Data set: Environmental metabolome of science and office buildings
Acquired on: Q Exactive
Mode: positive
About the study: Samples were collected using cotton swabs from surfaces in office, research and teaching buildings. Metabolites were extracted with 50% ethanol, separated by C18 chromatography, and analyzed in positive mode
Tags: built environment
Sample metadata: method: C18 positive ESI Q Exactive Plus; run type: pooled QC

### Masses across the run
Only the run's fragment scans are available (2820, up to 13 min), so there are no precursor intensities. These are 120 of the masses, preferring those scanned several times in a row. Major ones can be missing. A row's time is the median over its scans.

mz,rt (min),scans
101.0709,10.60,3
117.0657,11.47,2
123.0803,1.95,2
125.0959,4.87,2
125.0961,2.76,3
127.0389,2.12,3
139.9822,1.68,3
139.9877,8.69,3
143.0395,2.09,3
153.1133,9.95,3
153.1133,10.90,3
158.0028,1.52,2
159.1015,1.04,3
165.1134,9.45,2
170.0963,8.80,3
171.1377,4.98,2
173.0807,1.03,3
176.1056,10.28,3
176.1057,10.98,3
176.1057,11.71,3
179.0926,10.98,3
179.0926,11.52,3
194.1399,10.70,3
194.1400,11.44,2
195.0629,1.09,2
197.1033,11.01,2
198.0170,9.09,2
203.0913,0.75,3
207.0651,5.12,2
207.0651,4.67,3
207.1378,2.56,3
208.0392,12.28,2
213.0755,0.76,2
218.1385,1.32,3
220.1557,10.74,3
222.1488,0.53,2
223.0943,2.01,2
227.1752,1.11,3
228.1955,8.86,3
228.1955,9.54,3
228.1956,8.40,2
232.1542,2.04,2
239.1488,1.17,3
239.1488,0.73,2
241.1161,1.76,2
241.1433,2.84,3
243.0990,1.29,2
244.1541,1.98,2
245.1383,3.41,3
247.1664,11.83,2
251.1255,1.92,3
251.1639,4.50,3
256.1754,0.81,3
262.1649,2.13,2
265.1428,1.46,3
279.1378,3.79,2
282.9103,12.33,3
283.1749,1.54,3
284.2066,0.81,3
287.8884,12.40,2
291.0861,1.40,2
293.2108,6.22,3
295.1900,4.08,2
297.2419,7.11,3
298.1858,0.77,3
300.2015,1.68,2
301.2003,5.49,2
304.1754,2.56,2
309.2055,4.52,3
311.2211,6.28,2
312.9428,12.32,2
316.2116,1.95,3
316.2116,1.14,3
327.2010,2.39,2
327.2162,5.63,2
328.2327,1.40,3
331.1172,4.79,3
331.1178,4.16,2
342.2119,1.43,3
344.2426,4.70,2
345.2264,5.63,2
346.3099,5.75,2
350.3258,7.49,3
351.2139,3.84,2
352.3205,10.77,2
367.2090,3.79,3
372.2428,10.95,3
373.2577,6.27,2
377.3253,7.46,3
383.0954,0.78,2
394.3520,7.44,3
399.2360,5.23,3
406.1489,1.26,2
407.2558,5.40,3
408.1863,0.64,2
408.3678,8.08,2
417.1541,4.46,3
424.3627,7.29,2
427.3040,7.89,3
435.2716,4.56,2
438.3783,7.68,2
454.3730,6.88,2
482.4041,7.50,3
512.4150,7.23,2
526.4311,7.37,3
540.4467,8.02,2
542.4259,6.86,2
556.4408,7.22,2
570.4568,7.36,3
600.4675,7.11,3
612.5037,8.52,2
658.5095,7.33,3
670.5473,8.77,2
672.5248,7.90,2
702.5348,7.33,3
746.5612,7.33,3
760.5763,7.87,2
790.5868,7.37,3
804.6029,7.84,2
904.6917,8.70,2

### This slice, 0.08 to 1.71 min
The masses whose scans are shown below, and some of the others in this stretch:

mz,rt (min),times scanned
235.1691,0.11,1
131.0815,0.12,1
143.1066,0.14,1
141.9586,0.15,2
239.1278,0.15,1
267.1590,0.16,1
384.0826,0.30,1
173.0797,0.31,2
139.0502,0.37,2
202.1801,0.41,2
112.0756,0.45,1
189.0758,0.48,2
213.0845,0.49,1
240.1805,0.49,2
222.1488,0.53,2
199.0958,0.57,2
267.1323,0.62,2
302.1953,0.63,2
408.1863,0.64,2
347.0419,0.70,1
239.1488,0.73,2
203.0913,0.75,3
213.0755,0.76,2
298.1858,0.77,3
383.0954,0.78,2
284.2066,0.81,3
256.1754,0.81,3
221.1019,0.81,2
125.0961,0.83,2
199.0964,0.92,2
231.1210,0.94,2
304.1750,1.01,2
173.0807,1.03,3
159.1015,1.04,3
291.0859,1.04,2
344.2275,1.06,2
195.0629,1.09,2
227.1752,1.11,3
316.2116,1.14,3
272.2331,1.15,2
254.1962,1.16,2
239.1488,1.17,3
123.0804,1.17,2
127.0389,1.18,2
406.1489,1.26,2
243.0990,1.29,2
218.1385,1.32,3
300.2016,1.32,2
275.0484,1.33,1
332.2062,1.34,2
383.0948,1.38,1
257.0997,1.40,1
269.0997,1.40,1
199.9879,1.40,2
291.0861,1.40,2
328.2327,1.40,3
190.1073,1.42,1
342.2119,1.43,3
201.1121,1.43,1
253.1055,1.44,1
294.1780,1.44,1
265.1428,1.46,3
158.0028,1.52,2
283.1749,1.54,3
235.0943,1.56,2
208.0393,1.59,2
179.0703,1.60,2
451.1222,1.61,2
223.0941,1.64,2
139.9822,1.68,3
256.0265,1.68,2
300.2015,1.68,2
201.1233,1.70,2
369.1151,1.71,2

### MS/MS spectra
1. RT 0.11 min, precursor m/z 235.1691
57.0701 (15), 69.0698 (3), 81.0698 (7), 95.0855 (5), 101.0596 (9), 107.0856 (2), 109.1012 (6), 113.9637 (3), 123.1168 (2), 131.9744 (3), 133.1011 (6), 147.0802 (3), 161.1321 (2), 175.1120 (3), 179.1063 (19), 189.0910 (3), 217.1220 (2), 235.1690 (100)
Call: Ion C15H23O2+, likely [M+H]+ of C15H22O2; structure open.
Ranked candidates for C15H22O2 [M+H]+: 0.15 3,5-Ditert-butyl-4-hydroxybenzaldehyde, CC(C)(C)c1cc(C=O)cc(C(C)(C)C)c1O; 0.05 3,5-Di-tert-butylsalicylaldehyde, CC(C)(C)c1cc(C=O)c(O)c(C(C)(C)C)c1; 0.80 something else
Peaks: 57.0701: C4H9+; 69.0698: C5H9+; 81.0698: C6H9+; 95.0855: C7H11+; 101.0596: C5H9O2+; 107.0856: C8H11+; 109.1012: C8H13+; 123.1168: C9H15+; 133.1011: C10H13+; 147.0802: C10H11O+; 161.1321: C12H17+; 175.1120: C12H15O+; 179.1063: C11H15O2+; 235.1690: C15H23O2+ precursor

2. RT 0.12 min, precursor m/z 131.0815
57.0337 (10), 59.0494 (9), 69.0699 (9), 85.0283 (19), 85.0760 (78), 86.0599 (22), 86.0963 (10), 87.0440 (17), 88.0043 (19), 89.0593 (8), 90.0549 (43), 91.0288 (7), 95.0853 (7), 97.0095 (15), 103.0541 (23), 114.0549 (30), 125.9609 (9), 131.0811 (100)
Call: Ion formula C5H11N2O2+; adduct and structure open.
Peaks: 57.0337: C3H5O+; 59.0494: C3H7O+; 85.0283: C4H5O2+; 85.0760: C4H9N2+; 86.0599: C4H8NO+; 87.0440: C4H7O2+; 89.0593: C4H9O2+; 90.0549: C3H8NO2+; 114.0549: C5H8NO2+; 131.0811: C5H11N2O2+ precursor

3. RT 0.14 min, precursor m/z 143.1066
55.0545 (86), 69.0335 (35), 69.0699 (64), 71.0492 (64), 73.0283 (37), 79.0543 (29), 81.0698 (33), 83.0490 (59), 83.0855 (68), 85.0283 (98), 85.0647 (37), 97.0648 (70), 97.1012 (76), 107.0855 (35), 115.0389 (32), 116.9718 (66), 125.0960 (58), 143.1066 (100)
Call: Ion formula C8H15O2+; adduct and structure open.
Peaks: 55.0545: C4H7+; 69.0335: C4H5O+; 69.0699: C5H9+; 71.0492: C4H7O+; 73.0283: C3H5O2+; 79.0543: C6H7+; 81.0698: C6H9+; 83.0490: C5H7O+; 83.0855: C6H11+; 85.0283: C4H5O2+; 85.0647: C5H9O+; 97.0648: C6H9O+; 97.1012: C7H13+; 107.0855: C8H11+; 125.0960: C8H13O+; 143.1066: C8H15O2+ precursor

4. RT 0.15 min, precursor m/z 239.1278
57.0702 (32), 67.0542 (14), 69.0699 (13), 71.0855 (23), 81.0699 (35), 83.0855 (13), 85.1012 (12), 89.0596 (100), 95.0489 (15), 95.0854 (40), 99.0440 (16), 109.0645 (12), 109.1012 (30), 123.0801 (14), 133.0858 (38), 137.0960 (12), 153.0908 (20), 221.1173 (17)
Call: Ion C13H19O4+, likely [M+H]+ of C13H18O4; structure open.
Peaks: 57.0702: C4H9+; 67.0542: C5H7+; 69.0699: C5H9+; 71.0855: C5H11+; 81.0699: C6H9+; 83.0855: C6H11+; 85.1012: C6H13+; 89.0596: C4H9O2+; 95.0489: C6H7O+; 95.0854: C7H11+; 99.0440: C5H7O2+; 109.0645: C7H9O+; 109.1012: C8H13+; 123.0801: C8H11O+; 133.0858: C6H13O3+; 137.0960: C9H13O+; 153.0908: C9H13O2+; 221.1173: C13H17O3+

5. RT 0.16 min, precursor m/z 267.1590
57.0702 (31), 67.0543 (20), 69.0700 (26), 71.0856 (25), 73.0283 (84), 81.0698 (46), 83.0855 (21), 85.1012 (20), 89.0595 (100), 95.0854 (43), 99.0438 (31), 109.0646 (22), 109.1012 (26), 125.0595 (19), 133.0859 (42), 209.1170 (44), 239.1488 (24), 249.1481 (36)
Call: Ion formula C15H23O4+; adduct and structure open.
Peaks: 57.0702: C4H9+; 67.0543: C5H7+; 69.0700: C5H9+; 71.0856: C5H11+; 73.0283: C3H5O2+; 81.0698: C6H9+; 83.0855: C6H11+; 85.1012: C6H13+; 95.0854: C7H11+; 99.0438: C5H7O2+; 109.0646: C7H9O+; 109.1012: C8H13+; 125.0595: C7H9O2+; 209.1170: C12H17O3+; 249.1481: C15H21O3+

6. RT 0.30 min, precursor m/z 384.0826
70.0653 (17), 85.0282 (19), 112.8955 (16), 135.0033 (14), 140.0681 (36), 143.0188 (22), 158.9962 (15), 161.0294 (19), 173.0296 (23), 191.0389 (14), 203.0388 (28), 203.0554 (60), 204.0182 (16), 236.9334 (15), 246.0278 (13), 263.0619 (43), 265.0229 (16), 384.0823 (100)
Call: Tentative composition C16H14ClF3N5O+.
Ranked candidates for C16H13ClF3N5O [M+H]+: 0.38 CC(c1ncnc(Cl)c1F)C(O)(Cn1cncn1)c1ccc(F)cc1F; 0.62 something else
Peaks: 70.0653: C4H8N+; 140.0681: C5H9F3N+; 143.0188: C3H6ClF2N2+; 161.0294: C3H8ClF2N2O+; 191.0389: C7H9ClFN2O+; 203.0388: C8H9ClFN2O+; 384.0823: C16H14ClF3N5O+ precursor

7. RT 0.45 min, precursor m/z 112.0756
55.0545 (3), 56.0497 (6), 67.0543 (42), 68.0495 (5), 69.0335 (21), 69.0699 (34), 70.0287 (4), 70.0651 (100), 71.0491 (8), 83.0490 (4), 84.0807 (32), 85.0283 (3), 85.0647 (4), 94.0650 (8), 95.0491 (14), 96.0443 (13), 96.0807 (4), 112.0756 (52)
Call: Ion formula C6H10NO+; adduct and structure open. This scan alone may not settle the call.
Peaks: 56.0497: C3H6N+; 67.0543: C5H7+; 68.0495: C4H6N+; 69.0335: C4H5O+; 69.0699: C5H9+; 70.0651: C4H8N+; 71.0491: C4H7O+; 84.0807: C5H10N+; 85.0647: C5H9O+; 94.0650: C6H8N+; 95.0491: C6H7O+; 96.0443: C5H6NO+; 112.0756: C6H10NO+ precursor

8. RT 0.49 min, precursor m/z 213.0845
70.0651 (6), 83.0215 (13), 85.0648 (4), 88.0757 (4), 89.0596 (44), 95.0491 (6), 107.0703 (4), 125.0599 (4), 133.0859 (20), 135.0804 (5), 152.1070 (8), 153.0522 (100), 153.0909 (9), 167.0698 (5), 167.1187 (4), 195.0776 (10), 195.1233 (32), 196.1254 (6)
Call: Tentative composition C7H14N2NaO4+. Another ion of the same compound would help confirm this.
Peaks: 70.0651: C4H8N+; 89.0596: C4H9O2+; 95.0491: C6H7O+; 107.0703: C4H11O3+; 125.0599: C7H9O2+; 133.0859: C6H13O3+; 153.0522: C6H10NaO3+

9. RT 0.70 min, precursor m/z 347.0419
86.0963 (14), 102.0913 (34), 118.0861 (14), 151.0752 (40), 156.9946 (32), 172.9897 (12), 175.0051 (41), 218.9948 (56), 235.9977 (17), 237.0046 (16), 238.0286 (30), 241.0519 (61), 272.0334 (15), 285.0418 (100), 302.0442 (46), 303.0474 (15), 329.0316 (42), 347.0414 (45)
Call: Mass differences fit H2O to 329.0316. By mass alone: 118.0861 C5H12NO2+, 102.0913 C5H12NO+, 86.0963 C5H12N+. No confident formula. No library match.

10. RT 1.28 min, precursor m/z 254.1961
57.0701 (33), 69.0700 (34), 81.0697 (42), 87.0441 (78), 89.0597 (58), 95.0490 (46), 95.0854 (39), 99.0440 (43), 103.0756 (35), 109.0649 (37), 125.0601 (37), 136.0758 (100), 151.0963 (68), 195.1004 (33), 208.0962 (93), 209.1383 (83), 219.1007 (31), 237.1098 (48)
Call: Ion C11H28NO5+, likely [M+NH4]+ of C11H24O5; structure open. This scan alone may not settle the call.
Peaks: 57.0701: C4H9+; 69.0700: C5H9+; 81.0697: C6H9+; 87.0441: C4H7O2+; 89.0597: C4H9O2+; 95.0490: C6H7O+; 95.0854: C7H11+; 99.0440: C5H7O2+; 103.0756: C5H11O2+; 109.0649: C7H9O+; 125.0601: C7H9O2+; 151.0963: C6H15O4+; 209.1383: C9H21O5+

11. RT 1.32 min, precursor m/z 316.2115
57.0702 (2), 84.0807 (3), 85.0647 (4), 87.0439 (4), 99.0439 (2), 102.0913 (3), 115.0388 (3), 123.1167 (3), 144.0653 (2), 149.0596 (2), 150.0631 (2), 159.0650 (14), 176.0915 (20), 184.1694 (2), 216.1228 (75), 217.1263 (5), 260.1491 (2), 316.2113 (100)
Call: Tentatively COC(=O)CCC(=O)OCCN1C(C)(C)CC(O)CC1(C)C (C16H29NO5, [M+H]+).
Ranked candidates for C16H29NO5 [M+H]+: 0.65 COC(=O)CCC(=O)OCCN1C(C)(C)CC(O)CC1(C)C; 0.06 C=C(CC(=O)OC)OOCCN1C(C)(C)CC(O)CC1(C)C; 0.03 COC(=O)CCC(=O)OCCN1C(C)(C)CCC(O)C1(C)C; 0.26 something else
Peaks: 85.0647: C5H9O+; 87.0439: C4H7O2+; 115.0388: C5H7O3+; 123.1167: C9H15+; 159.0650: C7H11O4+; 176.0915: C7H14NO4+; 216.1228: C10H18NO4+; 316.2113: C16H30NO5+ precursor

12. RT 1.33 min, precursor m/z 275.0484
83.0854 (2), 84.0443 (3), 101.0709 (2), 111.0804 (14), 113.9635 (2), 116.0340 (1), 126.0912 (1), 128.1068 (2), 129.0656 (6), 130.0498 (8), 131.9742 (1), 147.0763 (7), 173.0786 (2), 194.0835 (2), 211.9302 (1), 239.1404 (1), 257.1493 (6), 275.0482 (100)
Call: Tentative composition C13H11N2O3S+.

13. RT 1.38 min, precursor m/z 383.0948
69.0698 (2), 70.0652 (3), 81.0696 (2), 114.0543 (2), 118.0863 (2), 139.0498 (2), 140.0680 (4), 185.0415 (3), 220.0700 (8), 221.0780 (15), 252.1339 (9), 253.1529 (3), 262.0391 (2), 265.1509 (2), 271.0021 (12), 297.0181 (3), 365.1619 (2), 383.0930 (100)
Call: By mass alone: 139.0498 C6H7N2O2+, 118.0863 C5H12NO2+, 114.0543 C5H8NO2+, 81.0696 C6H9+, 70.0652 C4H8N+, 69.0698 C5H9+. Commonly read as 70.0652 (proline immonium), though other structures fit. No confident formula. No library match.

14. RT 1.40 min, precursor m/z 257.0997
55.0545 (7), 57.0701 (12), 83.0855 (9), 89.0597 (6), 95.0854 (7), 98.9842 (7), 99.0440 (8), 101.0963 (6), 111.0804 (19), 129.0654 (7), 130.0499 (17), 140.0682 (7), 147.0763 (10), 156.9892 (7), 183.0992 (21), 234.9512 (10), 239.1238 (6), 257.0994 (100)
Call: Tentative composition C10H18NaO6+. Another ion of the same compound would help confirm this.
Peaks: 55.0545: C4H7+; 57.0701: C4H9+; 83.0855: C6H11+; 89.0597: C4H9O2+; 95.0854: C7H11+; 99.0440: C5H7O2+; 101.0963: C6H13O+; 111.0804: C7H11O+; 183.0992: C8H16NaO3+; 257.0994: C10H18NaO6+ precursor

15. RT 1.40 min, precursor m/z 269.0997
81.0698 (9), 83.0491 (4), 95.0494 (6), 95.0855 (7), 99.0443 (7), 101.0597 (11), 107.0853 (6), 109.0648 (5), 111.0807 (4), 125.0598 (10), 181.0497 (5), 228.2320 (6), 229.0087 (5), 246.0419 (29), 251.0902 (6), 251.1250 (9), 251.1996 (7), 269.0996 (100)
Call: Ion formula C11H18NaO6+; adduct and structure open. Another ion of the same compound would help confirm this.
Peaks: 81.0698: C6H9+; 83.0491: C5H7O+; 95.0494: C6H7O+; 95.0855: C7H11+; 99.0443: C5H7O2+; 101.0597: C5H9O2+; 107.0853: C8H11+; 109.0648: C7H9O+; 111.0807: C7H11O+; 125.0598: C7H9O2+; 181.0497: C9H9O4+; 269.0996: C11H18NaO6+ precursor

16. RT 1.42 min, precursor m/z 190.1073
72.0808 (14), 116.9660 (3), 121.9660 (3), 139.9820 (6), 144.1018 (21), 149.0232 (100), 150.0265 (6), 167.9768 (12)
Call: Ion formula C8H16NO4+; adduct and structure open. Much of the strong signal is not assigned to this ion.

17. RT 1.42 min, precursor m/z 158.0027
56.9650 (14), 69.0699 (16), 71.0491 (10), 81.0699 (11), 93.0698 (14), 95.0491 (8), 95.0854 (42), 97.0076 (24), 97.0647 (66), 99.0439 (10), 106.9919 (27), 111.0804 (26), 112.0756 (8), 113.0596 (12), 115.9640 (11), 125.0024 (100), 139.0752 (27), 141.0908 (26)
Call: No confident formula. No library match.

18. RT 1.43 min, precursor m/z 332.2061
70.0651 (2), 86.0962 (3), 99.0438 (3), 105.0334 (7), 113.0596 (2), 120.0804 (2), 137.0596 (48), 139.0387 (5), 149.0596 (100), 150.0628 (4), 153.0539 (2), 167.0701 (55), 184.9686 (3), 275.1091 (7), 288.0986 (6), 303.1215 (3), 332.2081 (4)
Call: Ion C16H30NO6+, likely [M+NH4]+ of C16H26O6; structure open. This scan alone may not settle the call.
Peaks: 105.0334: C7H5O+; 137.0596: C8H9O2+; 139.0387: C7H7O3+; 149.0596: C9H9O2+; 167.0701: C9H11O3+; 332.2081: C16H30NO6+ precursor

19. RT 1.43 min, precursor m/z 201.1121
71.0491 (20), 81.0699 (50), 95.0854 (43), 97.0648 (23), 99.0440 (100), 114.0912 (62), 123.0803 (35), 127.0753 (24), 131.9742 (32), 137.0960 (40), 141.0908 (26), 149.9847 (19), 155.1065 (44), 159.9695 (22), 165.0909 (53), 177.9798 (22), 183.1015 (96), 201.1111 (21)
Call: Ion C10H17O4+, likely [M+H]+ of C10H16O4; structure open.
Ranked candidates for C10H16O4 [M+H]+: 0.31 6,9-dioxo-decanoic acid, CC(=O)CCC(=O)CCCCC(=O)O; 0.69 something else
Peaks: 71.0491: C4H7O+; 81.0699: C6H9+; 95.0854: C7H11+; 97.0648: C6H9O+; 99.0440: C5H7O2+; 123.0803: C8H11O+; 127.0753: C7H11O2+; 137.0960: C9H13O+; 141.0908: C8H13O2+; 155.1065: C9H15O2+; 165.0909: C10H13O2+; 183.1015: C10H15O3+; 201.1111: C10H17O4+ precursor

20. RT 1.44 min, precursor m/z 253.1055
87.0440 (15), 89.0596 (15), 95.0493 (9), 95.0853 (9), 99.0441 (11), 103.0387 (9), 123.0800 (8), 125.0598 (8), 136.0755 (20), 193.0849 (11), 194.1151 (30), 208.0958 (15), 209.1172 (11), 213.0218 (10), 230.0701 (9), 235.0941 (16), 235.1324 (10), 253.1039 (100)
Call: Tentative composition C11H18NaO5+. This scan alone may not settle the call.
Peaks: 87.0440: C4H7O2+; 89.0596: C4H9O2+; 95.0493: C6H7O+; 95.0853: C7H11+; 99.0441: C5H7O2+; 103.0387: C4H7O3+; 123.0800: C8H11O+; 125.0598: C7H9O2+; 193.0849: C11H13O3+; 235.0941: C11H16NaO4+; 253.1039: C11H18NaO5+ precursor

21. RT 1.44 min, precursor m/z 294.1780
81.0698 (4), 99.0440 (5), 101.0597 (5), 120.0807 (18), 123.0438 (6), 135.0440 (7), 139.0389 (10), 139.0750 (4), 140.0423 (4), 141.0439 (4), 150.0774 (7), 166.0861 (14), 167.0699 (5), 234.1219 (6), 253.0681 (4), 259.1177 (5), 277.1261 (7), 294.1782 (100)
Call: By mass alone: 101.0597 C5H9O2+, 99.0440 C5H7O2+, 81.0698 C6H9+. No confident formula. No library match.

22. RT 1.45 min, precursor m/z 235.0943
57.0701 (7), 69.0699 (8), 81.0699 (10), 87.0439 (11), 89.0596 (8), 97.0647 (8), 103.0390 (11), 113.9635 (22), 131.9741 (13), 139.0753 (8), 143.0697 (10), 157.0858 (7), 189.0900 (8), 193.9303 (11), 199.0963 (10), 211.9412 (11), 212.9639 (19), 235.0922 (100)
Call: By mass alone: 157.0858 C8H13O3+, 143.0697 C7H11O3+, 139.0753 C8H11O2+, 103.0390 C4H7O3+, 97.0647 C6H9O+, 89.0596 C4H9O2+, 87.0439 C4H7O2+, 81.0699 C6H9+, 69.0699 C5H9+, 57.0701 C4H9+. Commonly read as 89.0596 (polyethylene glycol unit), though other structures fit. No confident formula. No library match.

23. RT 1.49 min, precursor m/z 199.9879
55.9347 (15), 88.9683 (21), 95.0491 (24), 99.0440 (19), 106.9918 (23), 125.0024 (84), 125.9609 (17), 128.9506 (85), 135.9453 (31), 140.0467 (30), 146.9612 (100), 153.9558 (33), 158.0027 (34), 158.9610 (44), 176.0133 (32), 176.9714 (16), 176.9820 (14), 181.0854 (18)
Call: Probably not a sample metabolite as such: iron adduct ion, FeC5H8N2O3+.

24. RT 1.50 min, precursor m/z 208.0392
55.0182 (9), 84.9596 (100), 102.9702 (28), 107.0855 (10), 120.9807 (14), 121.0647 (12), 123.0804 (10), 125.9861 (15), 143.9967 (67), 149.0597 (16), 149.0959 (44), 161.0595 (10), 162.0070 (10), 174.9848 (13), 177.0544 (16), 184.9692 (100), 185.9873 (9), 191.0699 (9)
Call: By mass alone: 55.0182 C3H3O+. No confident formula. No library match.

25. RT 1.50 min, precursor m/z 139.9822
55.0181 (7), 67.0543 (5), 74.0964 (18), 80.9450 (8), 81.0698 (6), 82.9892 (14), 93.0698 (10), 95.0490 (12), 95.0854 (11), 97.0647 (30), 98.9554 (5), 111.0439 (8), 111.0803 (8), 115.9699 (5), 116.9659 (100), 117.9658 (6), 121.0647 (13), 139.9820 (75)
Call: No confident formula. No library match.

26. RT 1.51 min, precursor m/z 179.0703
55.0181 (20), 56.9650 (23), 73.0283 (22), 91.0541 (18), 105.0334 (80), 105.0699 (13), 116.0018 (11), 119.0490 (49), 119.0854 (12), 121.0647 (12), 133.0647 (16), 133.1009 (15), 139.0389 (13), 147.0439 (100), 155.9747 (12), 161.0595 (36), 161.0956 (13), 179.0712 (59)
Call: Ion C10H11O3+, likely [M+H]+ of C10H10O3; structure open.
Peaks: 55.0181: C3H3O+; 73.0283: C3H5O2+; 91.0541: C7H7+; 105.0334: C7H5O+; 105.0699: C8H9+; 119.0490: C8H7O+; 121.0647: C8H9O+; 133.0647: C9H9O+; 139.0389: C7H7O3+; 147.0439: C9H7O2+; 161.0595: C10H9O2+; 179.0712: C10H11O3+ precursor

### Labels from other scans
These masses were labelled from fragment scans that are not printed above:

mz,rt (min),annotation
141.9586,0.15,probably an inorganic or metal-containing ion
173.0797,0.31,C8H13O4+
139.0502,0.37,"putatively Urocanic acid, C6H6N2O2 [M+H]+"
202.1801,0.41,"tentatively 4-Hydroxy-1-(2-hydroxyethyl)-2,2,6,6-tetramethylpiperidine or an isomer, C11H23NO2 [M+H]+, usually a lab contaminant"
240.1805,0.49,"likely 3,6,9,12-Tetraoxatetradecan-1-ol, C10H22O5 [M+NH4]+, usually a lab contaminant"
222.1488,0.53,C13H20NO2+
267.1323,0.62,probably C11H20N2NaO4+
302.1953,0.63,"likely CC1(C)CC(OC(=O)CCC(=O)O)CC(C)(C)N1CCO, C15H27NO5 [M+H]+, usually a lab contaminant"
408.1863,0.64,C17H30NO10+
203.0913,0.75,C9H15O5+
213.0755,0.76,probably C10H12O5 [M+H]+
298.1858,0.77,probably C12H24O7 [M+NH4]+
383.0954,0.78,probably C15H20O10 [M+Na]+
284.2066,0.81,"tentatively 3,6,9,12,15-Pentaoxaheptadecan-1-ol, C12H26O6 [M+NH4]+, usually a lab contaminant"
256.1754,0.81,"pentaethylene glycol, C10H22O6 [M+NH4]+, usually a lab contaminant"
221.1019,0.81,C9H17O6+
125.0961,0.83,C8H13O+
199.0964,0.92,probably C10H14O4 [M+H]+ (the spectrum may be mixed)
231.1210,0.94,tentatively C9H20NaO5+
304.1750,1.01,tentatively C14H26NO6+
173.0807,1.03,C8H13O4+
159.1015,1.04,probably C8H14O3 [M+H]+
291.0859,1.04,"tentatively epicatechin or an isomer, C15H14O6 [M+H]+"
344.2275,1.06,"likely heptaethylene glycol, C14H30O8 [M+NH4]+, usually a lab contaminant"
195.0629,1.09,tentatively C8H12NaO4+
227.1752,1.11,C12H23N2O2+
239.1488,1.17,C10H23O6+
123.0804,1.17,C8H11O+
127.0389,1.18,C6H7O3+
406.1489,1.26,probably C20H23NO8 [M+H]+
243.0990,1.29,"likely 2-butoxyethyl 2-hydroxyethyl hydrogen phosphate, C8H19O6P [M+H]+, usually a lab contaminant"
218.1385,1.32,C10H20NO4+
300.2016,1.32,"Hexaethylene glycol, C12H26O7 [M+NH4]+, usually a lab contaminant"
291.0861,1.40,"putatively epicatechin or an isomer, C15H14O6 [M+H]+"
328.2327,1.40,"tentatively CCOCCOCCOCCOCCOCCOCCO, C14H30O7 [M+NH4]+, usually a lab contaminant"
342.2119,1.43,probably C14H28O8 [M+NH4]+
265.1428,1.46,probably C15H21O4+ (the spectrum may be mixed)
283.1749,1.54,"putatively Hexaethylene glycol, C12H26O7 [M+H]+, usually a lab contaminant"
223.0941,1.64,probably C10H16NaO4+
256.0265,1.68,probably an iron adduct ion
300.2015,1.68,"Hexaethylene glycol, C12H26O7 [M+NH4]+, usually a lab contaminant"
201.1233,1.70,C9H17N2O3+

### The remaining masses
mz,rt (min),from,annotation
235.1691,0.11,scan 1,probably C15H22O2 [M+H]+
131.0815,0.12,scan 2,C5H11N2O2+
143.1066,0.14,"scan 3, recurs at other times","C8H15O2+ (perhaps background, or a peak's tail)"
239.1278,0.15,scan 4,probably C13H18O4 [M+H]+
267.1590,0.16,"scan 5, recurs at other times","C15H23O4+ (perhaps background, or a peak's tail)"
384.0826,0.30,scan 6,tentatively C16H14ClF3N5O+
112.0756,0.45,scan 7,probably C6H10NO+
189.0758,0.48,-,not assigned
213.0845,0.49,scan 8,tentatively C7H14N2NaO4+
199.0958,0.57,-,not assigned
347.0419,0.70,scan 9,not assigned
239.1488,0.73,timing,"probably [M+H]+ of the molecule that gives 256.1754 (pentaethylene glycol), usually a lab contaminant"
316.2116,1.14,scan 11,"tentatively COC(=O)CCC(=O)OCCN1C(C)(C)CC(O)CC1(C)C, C16H29NO5 [M+H]+, usually a lab contaminant"
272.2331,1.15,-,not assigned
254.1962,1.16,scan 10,probably C11H24O5 [M+NH4]+
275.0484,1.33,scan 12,tentatively C13H11N2O3S+
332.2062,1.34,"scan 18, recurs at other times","probably C16H26O6 [M+NH4]+ (perhaps background, or a peak's tail)"
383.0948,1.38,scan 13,not assigned
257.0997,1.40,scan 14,tentatively C10H18NaO6+
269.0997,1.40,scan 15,probably C11H18NaO6+
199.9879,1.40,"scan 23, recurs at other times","probably an iron adduct ion (perhaps background, or a peak's tail)"
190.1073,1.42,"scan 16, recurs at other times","probably C8H16NO4+ (the spectrum may be mixed) (perhaps background, or a peak's tail)"
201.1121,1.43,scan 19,probably C10H16O4 [M+H]+
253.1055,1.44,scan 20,tentatively C11H18NaO5+
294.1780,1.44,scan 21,not assigned
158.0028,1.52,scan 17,not assigned
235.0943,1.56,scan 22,not assigned
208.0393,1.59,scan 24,not assigned
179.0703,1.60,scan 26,probably C10H10O3 [M+H]+
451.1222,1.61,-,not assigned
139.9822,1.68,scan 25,not assigned
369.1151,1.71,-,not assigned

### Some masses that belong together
- At 0.81 min, 2 masses probably come from one molecule, pentaethylene glycol (C10H22O6), usually a lab contaminant: 256.1754 [M+NH4]+ and 239.1488 [M+H]+.